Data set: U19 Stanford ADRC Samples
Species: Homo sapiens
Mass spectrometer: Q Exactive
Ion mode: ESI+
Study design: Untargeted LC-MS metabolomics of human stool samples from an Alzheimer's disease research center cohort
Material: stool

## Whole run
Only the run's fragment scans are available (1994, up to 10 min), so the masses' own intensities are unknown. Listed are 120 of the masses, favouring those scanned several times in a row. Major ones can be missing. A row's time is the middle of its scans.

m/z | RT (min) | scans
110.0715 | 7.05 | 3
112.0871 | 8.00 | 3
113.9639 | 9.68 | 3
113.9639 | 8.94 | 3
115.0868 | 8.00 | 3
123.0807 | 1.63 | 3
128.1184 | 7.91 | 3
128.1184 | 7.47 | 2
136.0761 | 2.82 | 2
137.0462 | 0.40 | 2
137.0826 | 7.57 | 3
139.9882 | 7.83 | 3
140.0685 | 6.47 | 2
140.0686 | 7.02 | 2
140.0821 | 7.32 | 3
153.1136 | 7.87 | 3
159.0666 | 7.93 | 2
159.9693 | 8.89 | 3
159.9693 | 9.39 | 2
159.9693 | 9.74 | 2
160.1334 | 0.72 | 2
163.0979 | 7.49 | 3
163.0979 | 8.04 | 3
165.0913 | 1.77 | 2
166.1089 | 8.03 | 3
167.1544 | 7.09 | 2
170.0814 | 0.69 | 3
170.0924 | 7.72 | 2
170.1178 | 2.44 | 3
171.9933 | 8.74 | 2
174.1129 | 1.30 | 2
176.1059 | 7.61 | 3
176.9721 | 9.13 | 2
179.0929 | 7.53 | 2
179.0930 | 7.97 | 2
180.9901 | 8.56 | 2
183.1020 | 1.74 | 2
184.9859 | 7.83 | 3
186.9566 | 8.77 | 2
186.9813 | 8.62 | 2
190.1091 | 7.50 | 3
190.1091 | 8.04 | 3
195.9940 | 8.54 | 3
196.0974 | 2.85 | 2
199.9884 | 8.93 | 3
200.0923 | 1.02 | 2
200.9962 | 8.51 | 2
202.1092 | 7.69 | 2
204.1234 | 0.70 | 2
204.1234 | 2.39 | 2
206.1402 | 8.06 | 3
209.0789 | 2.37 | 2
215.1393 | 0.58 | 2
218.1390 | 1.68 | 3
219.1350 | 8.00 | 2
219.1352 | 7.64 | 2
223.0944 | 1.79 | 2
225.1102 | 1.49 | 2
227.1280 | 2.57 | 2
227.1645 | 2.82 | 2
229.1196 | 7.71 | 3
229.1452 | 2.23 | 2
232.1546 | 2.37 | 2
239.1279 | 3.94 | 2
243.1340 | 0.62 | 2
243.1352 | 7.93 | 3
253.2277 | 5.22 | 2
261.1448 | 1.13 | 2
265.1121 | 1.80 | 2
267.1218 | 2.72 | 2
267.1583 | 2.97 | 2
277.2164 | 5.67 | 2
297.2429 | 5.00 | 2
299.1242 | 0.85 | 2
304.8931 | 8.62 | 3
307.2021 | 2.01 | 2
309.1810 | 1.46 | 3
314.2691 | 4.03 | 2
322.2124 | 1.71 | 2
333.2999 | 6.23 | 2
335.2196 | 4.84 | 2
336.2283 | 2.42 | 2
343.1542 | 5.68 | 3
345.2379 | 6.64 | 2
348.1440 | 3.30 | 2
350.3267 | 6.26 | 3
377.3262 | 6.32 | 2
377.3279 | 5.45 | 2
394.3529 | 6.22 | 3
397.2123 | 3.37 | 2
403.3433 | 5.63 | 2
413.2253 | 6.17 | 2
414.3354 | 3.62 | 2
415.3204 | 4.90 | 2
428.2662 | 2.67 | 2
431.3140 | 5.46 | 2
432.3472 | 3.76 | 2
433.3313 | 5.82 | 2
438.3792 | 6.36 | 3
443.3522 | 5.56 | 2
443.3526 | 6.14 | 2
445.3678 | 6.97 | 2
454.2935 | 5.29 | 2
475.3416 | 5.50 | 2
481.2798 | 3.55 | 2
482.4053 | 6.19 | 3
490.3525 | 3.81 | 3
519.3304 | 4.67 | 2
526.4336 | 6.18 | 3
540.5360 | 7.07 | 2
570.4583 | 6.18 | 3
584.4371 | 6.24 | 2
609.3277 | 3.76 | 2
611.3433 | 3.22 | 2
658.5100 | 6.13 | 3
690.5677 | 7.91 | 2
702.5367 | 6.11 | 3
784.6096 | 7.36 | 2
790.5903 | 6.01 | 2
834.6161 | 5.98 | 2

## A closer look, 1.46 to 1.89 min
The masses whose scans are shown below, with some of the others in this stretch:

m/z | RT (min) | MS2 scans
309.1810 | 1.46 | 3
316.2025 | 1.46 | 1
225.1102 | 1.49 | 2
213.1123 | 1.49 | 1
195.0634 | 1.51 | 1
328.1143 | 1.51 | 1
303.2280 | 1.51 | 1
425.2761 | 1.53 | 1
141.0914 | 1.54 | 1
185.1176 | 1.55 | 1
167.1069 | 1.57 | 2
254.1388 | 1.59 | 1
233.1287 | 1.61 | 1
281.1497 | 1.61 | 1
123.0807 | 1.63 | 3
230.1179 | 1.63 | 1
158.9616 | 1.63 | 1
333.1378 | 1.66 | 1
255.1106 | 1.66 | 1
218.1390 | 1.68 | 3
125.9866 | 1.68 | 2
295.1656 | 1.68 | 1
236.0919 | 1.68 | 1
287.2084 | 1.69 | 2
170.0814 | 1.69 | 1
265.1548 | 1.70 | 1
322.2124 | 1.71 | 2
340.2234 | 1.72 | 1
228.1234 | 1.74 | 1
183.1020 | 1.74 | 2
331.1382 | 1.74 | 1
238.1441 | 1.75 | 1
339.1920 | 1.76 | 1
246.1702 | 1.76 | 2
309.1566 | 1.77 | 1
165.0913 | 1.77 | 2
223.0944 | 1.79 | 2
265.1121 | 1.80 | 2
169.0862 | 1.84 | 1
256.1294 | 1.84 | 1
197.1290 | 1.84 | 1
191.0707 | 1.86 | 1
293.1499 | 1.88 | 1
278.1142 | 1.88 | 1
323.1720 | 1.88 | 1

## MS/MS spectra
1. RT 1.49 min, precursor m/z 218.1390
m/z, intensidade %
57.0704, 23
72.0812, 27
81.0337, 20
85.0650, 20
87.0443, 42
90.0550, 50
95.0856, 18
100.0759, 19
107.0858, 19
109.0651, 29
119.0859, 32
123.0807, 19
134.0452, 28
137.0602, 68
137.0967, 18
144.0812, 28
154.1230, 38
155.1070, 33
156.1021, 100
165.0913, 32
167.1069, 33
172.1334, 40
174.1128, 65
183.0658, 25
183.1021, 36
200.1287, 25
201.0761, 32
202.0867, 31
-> Composition C10H20NO4+; not identified further.
Assigned peaks: 200.1287 = C10H18NO3+ (loss of H2O) | 183.1021 = C10H15O3+ (loss of H2O + NH3) | 174.1128 = C8H16NO3+ (loss of C2H4O) | 172.1334 = C9H18NO2+ (loss of CH2O2) | 165.0913 = C10H13O2+ (loss of 2 H2O + NH3) | 156.1021 = C8H14NO2+ (loss of C2H6O2) | 155.1070 = C9H15O2+ (loss of CH5NO2) | 154.1230 = C9H16NO+ (loss of CH2O2 + H2O) | 137.0967 = C9H13O+ | 137.0602 = C8H9O2+ | 134.0452 = C4H8NO4+ (loss of C6H12) | 123.0807 = C8H11O+ | 119.0859 = C9H11+ | 109.0651 = C7H9O+ | 107.0858 = C8H11+ | 100.0759 = C5H10NO+ | 95.0856 = C7H11+ | 90.0550 = C3H8NO2+ | 87.0443 = C4H7O2+ | 85.0650 = C5H9O+ | 81.0337 = C5H5O+ | 72.0812 = C4H10N+ | 57.0704 = C4H9+

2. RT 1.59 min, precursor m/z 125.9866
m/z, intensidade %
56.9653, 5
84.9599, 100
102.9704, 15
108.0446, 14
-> Likely calcium adduct ion: CaC3H4NO2+.

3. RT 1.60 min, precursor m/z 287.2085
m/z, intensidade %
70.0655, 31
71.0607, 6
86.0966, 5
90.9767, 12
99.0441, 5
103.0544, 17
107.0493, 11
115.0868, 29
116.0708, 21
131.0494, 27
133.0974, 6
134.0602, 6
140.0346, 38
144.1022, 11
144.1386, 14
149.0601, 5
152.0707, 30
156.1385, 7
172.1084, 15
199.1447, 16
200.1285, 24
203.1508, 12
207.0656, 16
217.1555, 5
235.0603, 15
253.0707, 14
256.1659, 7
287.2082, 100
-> Best ion formula, uncertain: C13H27N4O3+. This scan alone may not settle the call.
Assigned peaks: 287.2082 = C13H27N4O3+ (precursor) | 256.1659 = C12H22N3O3+ (loss of CH5N) | 217.1555 = C10H21N2O3+ (loss of C3H6N2) | 203.1508 = C8H19N4O2+ (loss of C5H8O) | 200.1285 = C10H18NO3+ (loss of C3H9N3) | 199.1447 = C10H19N2O2+ (loss of C3H8N2O) | 172.1084 = C7H14N3O2+ | 156.1385 = C9H18NO+ | 152.0707 = C8H10NO2+ | 149.0601 = C9H9O2+ | 144.1386 = C8H18NO+ | 144.1022 = C7H14NO2+ | 140.0346 = C6H6NO3+ | 134.0602 = C8H8NO+ | 133.0974 = C5H13N2O2+ | 131.0494 = C9H7O+ | 116.0708 = C5H10NO2+ | 115.0868 = C5H11N2O+ | 107.0493 = C7H7O+ | 103.0544 = C8H7+ | 99.0441 = C5H7O2+ | 86.0966 = C5H12N+ | 71.0607 = C3H7N2+ | 70.0655 = C4H8N+

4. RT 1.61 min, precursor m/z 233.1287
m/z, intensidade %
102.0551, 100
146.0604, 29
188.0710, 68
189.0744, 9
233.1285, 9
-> Likely 2-(dimethylamino)-3-(1H-indol-3-yl)propanoic acid, CN(C)C(Cc1c[nH]c2ccccc12)C(=O)O (C13H16N2O2, [M+H]+). Class: Indoles and derivatives.
Assigned peaks: 233.1285 = C13H17N2O2+ (precursor) | 188.0710 = C11H10NO2+ (loss of C2H7N) | 146.0604 = C9H8NO+ (loss of C4H9NO) | 102.0551 = C4H8NO2+ from *C(C(=O)O)N(C)C
Candidates for C13H16N2O2 [M+H]+, with the chance of each: 2-(dimethylamino)-3-(1H-indol-3-yl)propanoic acid, CN(C)C(Cc1c[nH]c2ccccc12)C(=O)O 78% | not listed 22%

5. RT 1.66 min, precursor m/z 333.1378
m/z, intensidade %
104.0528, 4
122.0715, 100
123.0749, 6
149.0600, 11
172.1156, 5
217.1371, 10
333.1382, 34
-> Formula candidates: C16H21N4O2S+, score 0.42. Small ions: 122.0715 C6H8N3+.

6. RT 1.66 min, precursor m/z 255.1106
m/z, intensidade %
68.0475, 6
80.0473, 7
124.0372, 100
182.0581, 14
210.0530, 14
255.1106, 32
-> Appears at about the same time as scan 4, and the two masses fit one molecule, C13H16N2O2, as [M+H]+ there and [M+Na]+ here. So this ion is probably C13H16N2NaO2+.
Assigned peaks: 255.1106 = C13H16N2NaO2+ (precursor) | 210.0530 = C11H9NNaO2+ (loss of C2H7N) | 182.0581 = C10H9NNaO+ (loss of C3H7NO) | 124.0372 = C4H7NNaO2+ | 80.0473 = C3H7NNa+ | 68.0475 = C2H7NNa+
Candidates for C13H16N2O2 [M+Na]+, with the chance of each: 2-(dimethylamino)-3-(1H-indol-3-yl)propanoic acid, CN(C)C(Cc1c[nH]c2ccccc12)C(=O)O 44% | 2-(ethylamino)-3-(1H-indol-3-yl)propanoic acid, CCNC(Cc1c[nH]c2ccccc12)C(=O)O 7% | not listed 49%

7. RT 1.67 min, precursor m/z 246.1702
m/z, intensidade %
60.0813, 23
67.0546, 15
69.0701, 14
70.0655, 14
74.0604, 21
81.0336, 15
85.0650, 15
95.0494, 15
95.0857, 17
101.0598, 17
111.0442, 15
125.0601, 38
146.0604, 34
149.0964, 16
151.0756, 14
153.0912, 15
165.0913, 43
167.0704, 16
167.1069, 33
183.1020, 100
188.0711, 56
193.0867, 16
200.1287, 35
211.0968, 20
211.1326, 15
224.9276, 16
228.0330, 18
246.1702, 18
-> Composition C12H24NO4+; not identified further.
Assigned peaks: 246.1702 = C12H24NO4+ (precursor) | 211.1326 = C12H19O3+ (loss of H2O + NH3) | 200.1287 = C10H18NO3+ (loss of C2H6O) | 183.1020 = C10H15O3+ | 167.1069 = C10H15O2+ | 165.0913 = C10H13O2+ | 153.0912 = C9H13O2+ | 151.0756 = C9H11O2+ | 149.0964 = C10H13O+ | 125.0601 = C7H9O2+ | 111.0442 = C6H7O2+ | 101.0598 = C5H9O2+ | 95.0857 = C7H11+ | 95.0494 = C6H7O+ | 85.0650 = C5H9O+ | 81.0336 = C5H5O+ | 69.0701 = C5H9+ | 67.0546 = C5H7+

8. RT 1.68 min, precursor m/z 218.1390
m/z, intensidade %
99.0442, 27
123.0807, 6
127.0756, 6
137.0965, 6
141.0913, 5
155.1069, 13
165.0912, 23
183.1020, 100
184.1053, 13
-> Ion C10H20NO4+, likely [M+NH4]+ of C10H16O4; structure open.
Assigned peaks: 183.1020 = C10H15O3+ (loss of H2O + NH3) | 165.0912 = C10H13O2+ (loss of 2 H2O + NH3) | 155.1069 = C9H15O2+ (loss of CH5NO2) | 141.0913 = C8H13O2+ (loss of C2H7NO2) | 137.0965 = C9H13O+ | 127.0756 = C7H11O2+ (loss of C3H9NO2) | 123.0807 = C8H11O+ | 99.0442 = C5H7O2+
Candidates for C10H16O4 [M+NH4]+, with the chance of each: 6,9-dioxo-decanoic acid, CC(=O)CCC(=O)CCCCC(=O)O 18% | not listed 82%

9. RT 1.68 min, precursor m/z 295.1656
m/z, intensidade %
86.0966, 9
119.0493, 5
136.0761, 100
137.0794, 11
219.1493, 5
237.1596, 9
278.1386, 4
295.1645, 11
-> Formula C15H22N2O4, ion [M+H]+. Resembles H-Tyr-Leu-OH (C(C(C)C)C(NC(=O)C(N)Cc1ccc(O)cc1)C(=O)O) but not peak for peak; possibly an isomer. The isomer H-Tyr-Ile-OH (CCC(C)C(NC(=O)C(N)Cc1ccc(O)cc1)C(=O)O) fits about as well.
Assigned peaks: 295.1645 = C15H23N2O4+ (precursor) | 278.1386 = C15H20NO4+ (loss of NH3) | 136.0761 = C8H10NO+ | 119.0493 = C8H7O+ | 86.0966 = C5H12N+

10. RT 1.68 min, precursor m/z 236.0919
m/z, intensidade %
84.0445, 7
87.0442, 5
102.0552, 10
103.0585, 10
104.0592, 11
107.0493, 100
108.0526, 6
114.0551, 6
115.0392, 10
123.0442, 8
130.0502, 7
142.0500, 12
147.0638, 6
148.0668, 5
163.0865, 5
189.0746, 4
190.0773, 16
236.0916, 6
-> Ion C12H14NO4+, likely [M+H]+ of C12H13NO4; structure open.
Assigned peaks: 236.0916 = C12H14NO4+ (precursor) | 142.0500 = C6H8NO3+ (loss of C6H6O) | 130.0502 = C5H8NO3+ | 123.0442 = C7H7O2+ | 115.0392 = C5H7O3+ | 114.0551 = C5H8NO2+ | 107.0493 = C7H7O+ | 102.0552 = C4H8NO2+ | 87.0442 = C4H7O2+ | 84.0445 = C4H6NO+

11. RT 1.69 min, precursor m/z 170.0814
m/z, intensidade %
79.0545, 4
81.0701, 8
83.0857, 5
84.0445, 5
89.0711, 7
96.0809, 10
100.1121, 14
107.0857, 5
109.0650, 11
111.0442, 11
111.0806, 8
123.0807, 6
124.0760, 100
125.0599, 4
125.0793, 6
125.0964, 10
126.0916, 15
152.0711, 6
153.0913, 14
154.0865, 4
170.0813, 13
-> Composition C8H12NO3+; not identified further.
Assigned peaks: 170.0813 = C8H12NO3+ (precursor) | 152.0711 = C8H10NO2+ (loss of H2O) | 126.0916 = C7H12NO+ (loss of CO2) | 125.0599 = C7H9O2+ (loss of CH3NO) | 124.0760 = C7H10NO+ (loss of CH2O2) | 111.0806 = C7H11O+ (loss of CHNO2) | 111.0442 = C6H7O2+ (loss of C2H5NO) | 109.0650 = C7H9O+ (loss of CH3NO2) | 96.0809 = C6H10N+ (loss of C2H2O3) | 84.0445 = C4H6NO+ (loss of C4H6O2) | 83.0857 = C6H11+ (loss of C2HNO3) | 81.0701 = C6H9+ (loss of C2H3NO3) | 79.0545 = C6H7+ (loss of C2H5NO3)

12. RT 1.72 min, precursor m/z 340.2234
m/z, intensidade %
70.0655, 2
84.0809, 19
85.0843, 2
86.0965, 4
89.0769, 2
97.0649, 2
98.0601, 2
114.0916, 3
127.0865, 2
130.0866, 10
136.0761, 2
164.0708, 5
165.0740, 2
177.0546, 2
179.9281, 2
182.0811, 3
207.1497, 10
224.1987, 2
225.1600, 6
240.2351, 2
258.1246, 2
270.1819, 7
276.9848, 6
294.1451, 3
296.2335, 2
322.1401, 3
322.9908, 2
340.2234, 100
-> Best ion formula, uncertain: C17H30N3O4+.
Assigned peaks: 340.2234 = C17H30N3O4+ (precursor) | 296.2335 = C16H30N3O2+ (loss of CO2) | 270.1819 = C13H24N3O3+ (loss of C4H6O) | 225.1600 = C12H21N2O2+ | 207.1497 = C12H19N2O+ | 182.0811 = C9H12NO3+ | 177.0546 = C10H9O3+ | 164.0708 = C9H10NO2+ | 136.0761 = C8H10NO+ | 130.0866 = C6H12NO2+ | 127.0865 = C6H11N2O+ | 114.0916 = C6H12NO+ | 98.0601 = C5H8NO+ | 97.0649 = C6H9O+ | 86.0965 = C5H12N+ | 84.0809 = C5H10N+ | 70.0655 = C4H8N+

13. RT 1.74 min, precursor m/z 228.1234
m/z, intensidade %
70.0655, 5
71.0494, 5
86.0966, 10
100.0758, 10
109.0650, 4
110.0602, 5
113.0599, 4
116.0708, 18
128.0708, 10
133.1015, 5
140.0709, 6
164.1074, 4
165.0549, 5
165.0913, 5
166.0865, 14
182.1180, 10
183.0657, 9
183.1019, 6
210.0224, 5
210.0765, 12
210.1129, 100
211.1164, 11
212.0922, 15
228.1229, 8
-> Composition C11H18NO4+; not identified further.
Assigned peaks: 228.1229 = C11H18NO4+ (precursor) | 212.0922 = C10H14NO4+ (loss of CH4) | 210.1129 = C11H16NO3+ (loss of H2O) | 183.1019 = C10H15O3+ (loss of CH3NO) | 183.0657 = C9H11O4+ (loss of C2H7N) | 182.1180 = C10H16NO2+ (loss of CH2O2) | 166.0865 = C9H12NO2+ (loss of C2H6O2) | 165.0913 = C10H13O2+ (loss of CH5NO2) | 165.0549 = C9H9O3+ | 164.1074 = C10H14NO+ (loss of CH2O2 + H2O) | 140.0709 = C7H10NO2+ (loss of C4H8O2) | 133.1015 = C10H13+ (loss of CH5NO4) | 128.0708 = C6H10NO2+ | 116.0708 = C5H10NO2+ | 113.0599 = C6H9O2+ | 110.0602 = C6H8NO+ | 109.0650 = C7H9O+ | 100.0758 = C5H10NO+ | 86.0966 = C5H12N+ | 71.0494 = C4H7O+ | 70.0655 = C4H8N+

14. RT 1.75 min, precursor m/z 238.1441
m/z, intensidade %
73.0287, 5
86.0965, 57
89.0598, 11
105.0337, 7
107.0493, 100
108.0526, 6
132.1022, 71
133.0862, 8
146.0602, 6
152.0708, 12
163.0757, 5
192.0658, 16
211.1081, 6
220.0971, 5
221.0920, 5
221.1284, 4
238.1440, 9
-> Ion C13H20NO3+, likely [M+H]+ of C13H19NO3; structure open. Class: Carboxylic acids and derivatives.
Assigned peaks: 238.1440 = C13H20NO3+ (precursor) | 163.0757 = C10H11O2+ (loss of C3H9NO) | 152.0708 = C8H10NO2+ (loss of C5H10O) | 132.1022 = C6H14NO2+ | 107.0493 = C7H7O+ | 105.0337 = C7H5O+ | 86.0965 = C5H12N+ | 73.0287 = C3H5O2+

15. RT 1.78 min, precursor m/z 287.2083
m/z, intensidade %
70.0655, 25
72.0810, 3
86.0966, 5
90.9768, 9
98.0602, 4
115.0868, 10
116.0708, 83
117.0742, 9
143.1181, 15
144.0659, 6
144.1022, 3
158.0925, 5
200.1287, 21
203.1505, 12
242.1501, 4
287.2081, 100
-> Ion C13H27N4O3+, likely [M+H]+ of C13H26N4O3; structure open.
Assigned peaks: 287.2081 = C13H27N4O3+ (precursor) | 242.1501 = C11H20N3O3+ (loss of C2H7N) | 203.1505 = C8H19N4O2+ (loss of C5H8O) | 200.1287 = C10H18NO3+ (loss of C3H9N3) | 158.0925 = C6H12N3O2+ | 144.1022 = C7H14NO2+ | 144.0659 = C6H10NO3+ | 143.1181 = C7H15N2O+ | 116.0708 = C5H10NO2+ | 115.0868 = C5H11N2O+ | 98.0602 = C5H8NO+ | 86.0966 = C5H12N+ | 72.0810 = C4H10N+ | 70.0655 = C4H8N+
Candidates for C13H26N4O3 [M+H]+, with the chance of each: CCCCC(=O)NC(CCCNC(=NC)NC)C(=O)O (in silico) 10% | not listed 90%

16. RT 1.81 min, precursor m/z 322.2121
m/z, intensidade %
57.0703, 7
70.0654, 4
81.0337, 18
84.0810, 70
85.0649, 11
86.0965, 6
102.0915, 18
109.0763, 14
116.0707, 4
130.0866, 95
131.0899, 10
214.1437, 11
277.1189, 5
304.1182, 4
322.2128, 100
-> Ion C17H28N3O3+, likely [M+H]+ of C17H27N3O3; structure open. This scan alone may not settle the call.
Assigned peaks: 322.2128 = C17H28N3O3+ (precursor) | 214.1437 = C11H20NO3+ | 130.0866 = C6H12NO2+ | 116.0707 = C5H10NO2+ | 109.0763 = C6H9N2+ | 102.0915 = C5H12NO+ | 86.0965 = C5H12N+ | 85.0649 = C5H9O+ | 84.0810 = C5H10N+ | 81.0337 = C5H5O+ | 70.0654 = C4H8N+ | 57.0703 = C4H9+

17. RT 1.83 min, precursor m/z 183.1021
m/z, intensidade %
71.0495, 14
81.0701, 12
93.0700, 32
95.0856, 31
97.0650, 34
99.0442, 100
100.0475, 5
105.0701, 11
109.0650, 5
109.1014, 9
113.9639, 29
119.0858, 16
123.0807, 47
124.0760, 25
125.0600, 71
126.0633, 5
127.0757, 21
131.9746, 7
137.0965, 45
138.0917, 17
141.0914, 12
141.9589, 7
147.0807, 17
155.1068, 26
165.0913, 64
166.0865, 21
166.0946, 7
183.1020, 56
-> Elutes with scan 8, and the two masses fit one molecule, C10H16O4, as [M+NH4]+ there and [M+H-H2O]+ here. So this ion is probably C10H15O3+.
Assigned peaks: 183.1020 = C10H15O3+ (precursor) | 165.0913 = C10H13O2+ (loss of H2O) | 155.1068 = C9H15O2+ (loss of CO) | 147.0807 = C10H11O+ (loss of 2 H2O) | 141.0914 = C8H13O2+ (loss of C2H2O) | 137.0965 = C9H13O+ (loss of CH2O2) | 127.0757 = C7H11O2+ (loss of C3H4O) | 125.0600 = C7H9O2+ (loss of C3H6O) | 123.0807 = C8H11O+ (loss of C2H4O2) | 119.0858 = C9H11+ (loss of CH2O2 + H2O) | 109.1014 = C8H13+ (loss of C2H2O3) | 109.0650 = C7H9O+ (loss of C3H6O2) | 105.0701 = C8H9+ (loss of C2H6O3) | 99.0442 = C5H7O2+ (loss of C5H8O) | 97.0650 = C6H9O+ (loss of C4H6O2) | 95.0856 = C7H11+ (loss of C3H4O3) | 93.0700 = C7H9+ (loss of C3H6O3) | 81.0701 = C6H9+ | 71.0495 = C4H7O+

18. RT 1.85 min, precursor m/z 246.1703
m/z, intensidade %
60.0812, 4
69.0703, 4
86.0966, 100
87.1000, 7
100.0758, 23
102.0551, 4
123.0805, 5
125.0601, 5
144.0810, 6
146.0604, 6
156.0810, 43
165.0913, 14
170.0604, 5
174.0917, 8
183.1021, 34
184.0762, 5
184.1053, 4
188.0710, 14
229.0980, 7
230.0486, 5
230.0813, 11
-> Best ion formula, uncertain: C12H24NO4+. Class: Carboxylic acids and derivatives.
Assigned peaks: 183.1021 = C10H15O3+ | 165.0913 = C10H13O2+ | 144.0810 = C10H10N+ | 125.0601 = C7H9O2+ | 123.0805 = C8H11O+ | 102.0551 = C4H8NO2+ | 100.0758 = C5H10NO+ | 86.0966 = C5H12N+ | 69.0703 = C5H9+ | 60.0812 = C3H10N+

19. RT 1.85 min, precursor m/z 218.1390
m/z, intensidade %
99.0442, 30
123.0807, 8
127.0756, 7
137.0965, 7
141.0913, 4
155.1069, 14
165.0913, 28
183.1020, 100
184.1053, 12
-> Ion C10H20NO4+, likely [M+NH4]+ of C10H16O4; structure open.
Assigned peaks: 183.1020 = C10H15O3+ (loss of H2O + NH3) | 165.0913 = C10H13O2+ (loss of 2 H2O + NH3) | 155.1069 = C9H15O2+ (loss of CH5NO2) | 141.0913 = C8H13O2+ (loss of C2H7NO2) | 137.0965 = C9H13O+ | 127.0756 = C7H11O2+ (loss of C3H9NO2) | 123.0807 = C8H11O+ | 99.0442 = C5H7O2+
Candidates for C10H16O4 [M+NH4]+, with the chance of each: 6,9-dioxo-decanoic acid, CC(=O)CCC(=O)CCCCC(=O)O 18% | not listed 82%

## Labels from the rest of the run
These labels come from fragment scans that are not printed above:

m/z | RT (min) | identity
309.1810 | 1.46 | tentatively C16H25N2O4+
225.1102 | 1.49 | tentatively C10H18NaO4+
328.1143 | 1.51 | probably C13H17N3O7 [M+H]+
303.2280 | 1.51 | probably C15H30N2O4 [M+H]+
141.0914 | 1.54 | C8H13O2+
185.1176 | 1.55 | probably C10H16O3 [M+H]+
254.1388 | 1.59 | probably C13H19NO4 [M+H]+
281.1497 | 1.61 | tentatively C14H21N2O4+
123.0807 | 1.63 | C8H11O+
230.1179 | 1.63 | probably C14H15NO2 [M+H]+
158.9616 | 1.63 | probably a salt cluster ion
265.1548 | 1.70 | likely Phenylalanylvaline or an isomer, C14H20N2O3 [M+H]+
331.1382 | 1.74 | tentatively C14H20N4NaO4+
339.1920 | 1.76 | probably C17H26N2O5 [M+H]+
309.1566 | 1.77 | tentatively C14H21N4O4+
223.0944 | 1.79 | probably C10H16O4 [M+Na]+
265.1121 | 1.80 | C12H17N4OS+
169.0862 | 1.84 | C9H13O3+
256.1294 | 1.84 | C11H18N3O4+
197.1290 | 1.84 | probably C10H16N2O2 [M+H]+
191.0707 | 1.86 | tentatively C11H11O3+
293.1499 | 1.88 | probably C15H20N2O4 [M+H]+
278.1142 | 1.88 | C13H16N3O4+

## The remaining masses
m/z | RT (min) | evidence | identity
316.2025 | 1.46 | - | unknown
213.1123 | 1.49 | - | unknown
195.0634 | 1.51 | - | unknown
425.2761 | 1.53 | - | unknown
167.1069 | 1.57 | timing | probably [M+H-H2O]+ of the molecule that gives 185.1176 (C10H16O3)
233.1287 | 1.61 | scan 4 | likely 2-(dimethylamino)-3-(1H-indol-3-yl)propanoic acid, C13H16N2O2 [M+H]+
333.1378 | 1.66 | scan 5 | unknown
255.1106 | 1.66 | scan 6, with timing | probably [M+Na]+ of the molecule that gives 233.1287 (C13H16N2O2)
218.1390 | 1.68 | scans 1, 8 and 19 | probably C10H16O4 [M+NH4]+
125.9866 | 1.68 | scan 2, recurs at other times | probably a calcium adduct ion (perhaps background, or a peak's tail)
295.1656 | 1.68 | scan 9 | tentatively H-Tyr-Leu-OH or an isomer, C15H22N2O4 [M+H]+
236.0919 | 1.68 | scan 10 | probably C12H13NO4 [M+H]+
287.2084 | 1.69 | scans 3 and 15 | probably C13H26N4O3 [M+H]+
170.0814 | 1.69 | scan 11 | C8H12NO3+
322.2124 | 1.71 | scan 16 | probably C17H27N3O3 [M+H]+
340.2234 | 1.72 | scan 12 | tentatively C17H30N3O4+
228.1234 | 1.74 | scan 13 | C11H18NO4+
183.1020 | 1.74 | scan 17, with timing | probably [M+H-H2O]+ of the molecule that gives 218.1390 (C10H16O4)
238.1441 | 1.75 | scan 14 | probably C13H19NO3 [M+H]+
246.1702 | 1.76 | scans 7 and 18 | C12H24NO4+
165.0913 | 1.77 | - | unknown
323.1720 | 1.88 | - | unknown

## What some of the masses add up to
- At 1.55 min, 2 masses probably come from one molecule, C10H16O3: 185.1176 [M+H]+ and 167.1069 [M+H-H2O]+.
- At 1.61 min, 2 masses probably come from one molecule, likely 2-(dimethylamino)-3-(1H-indol-3-yl)propanoic acid (C13H16N2O2): 233.1287 [M+H]+ and 255.1106 [M+Na]+.
- At 1.68 min, 2 masses probably come from one molecule, C10H16O4: 218.1390 [M+NH4]+ and 183.1020 [M+H-H2O]+.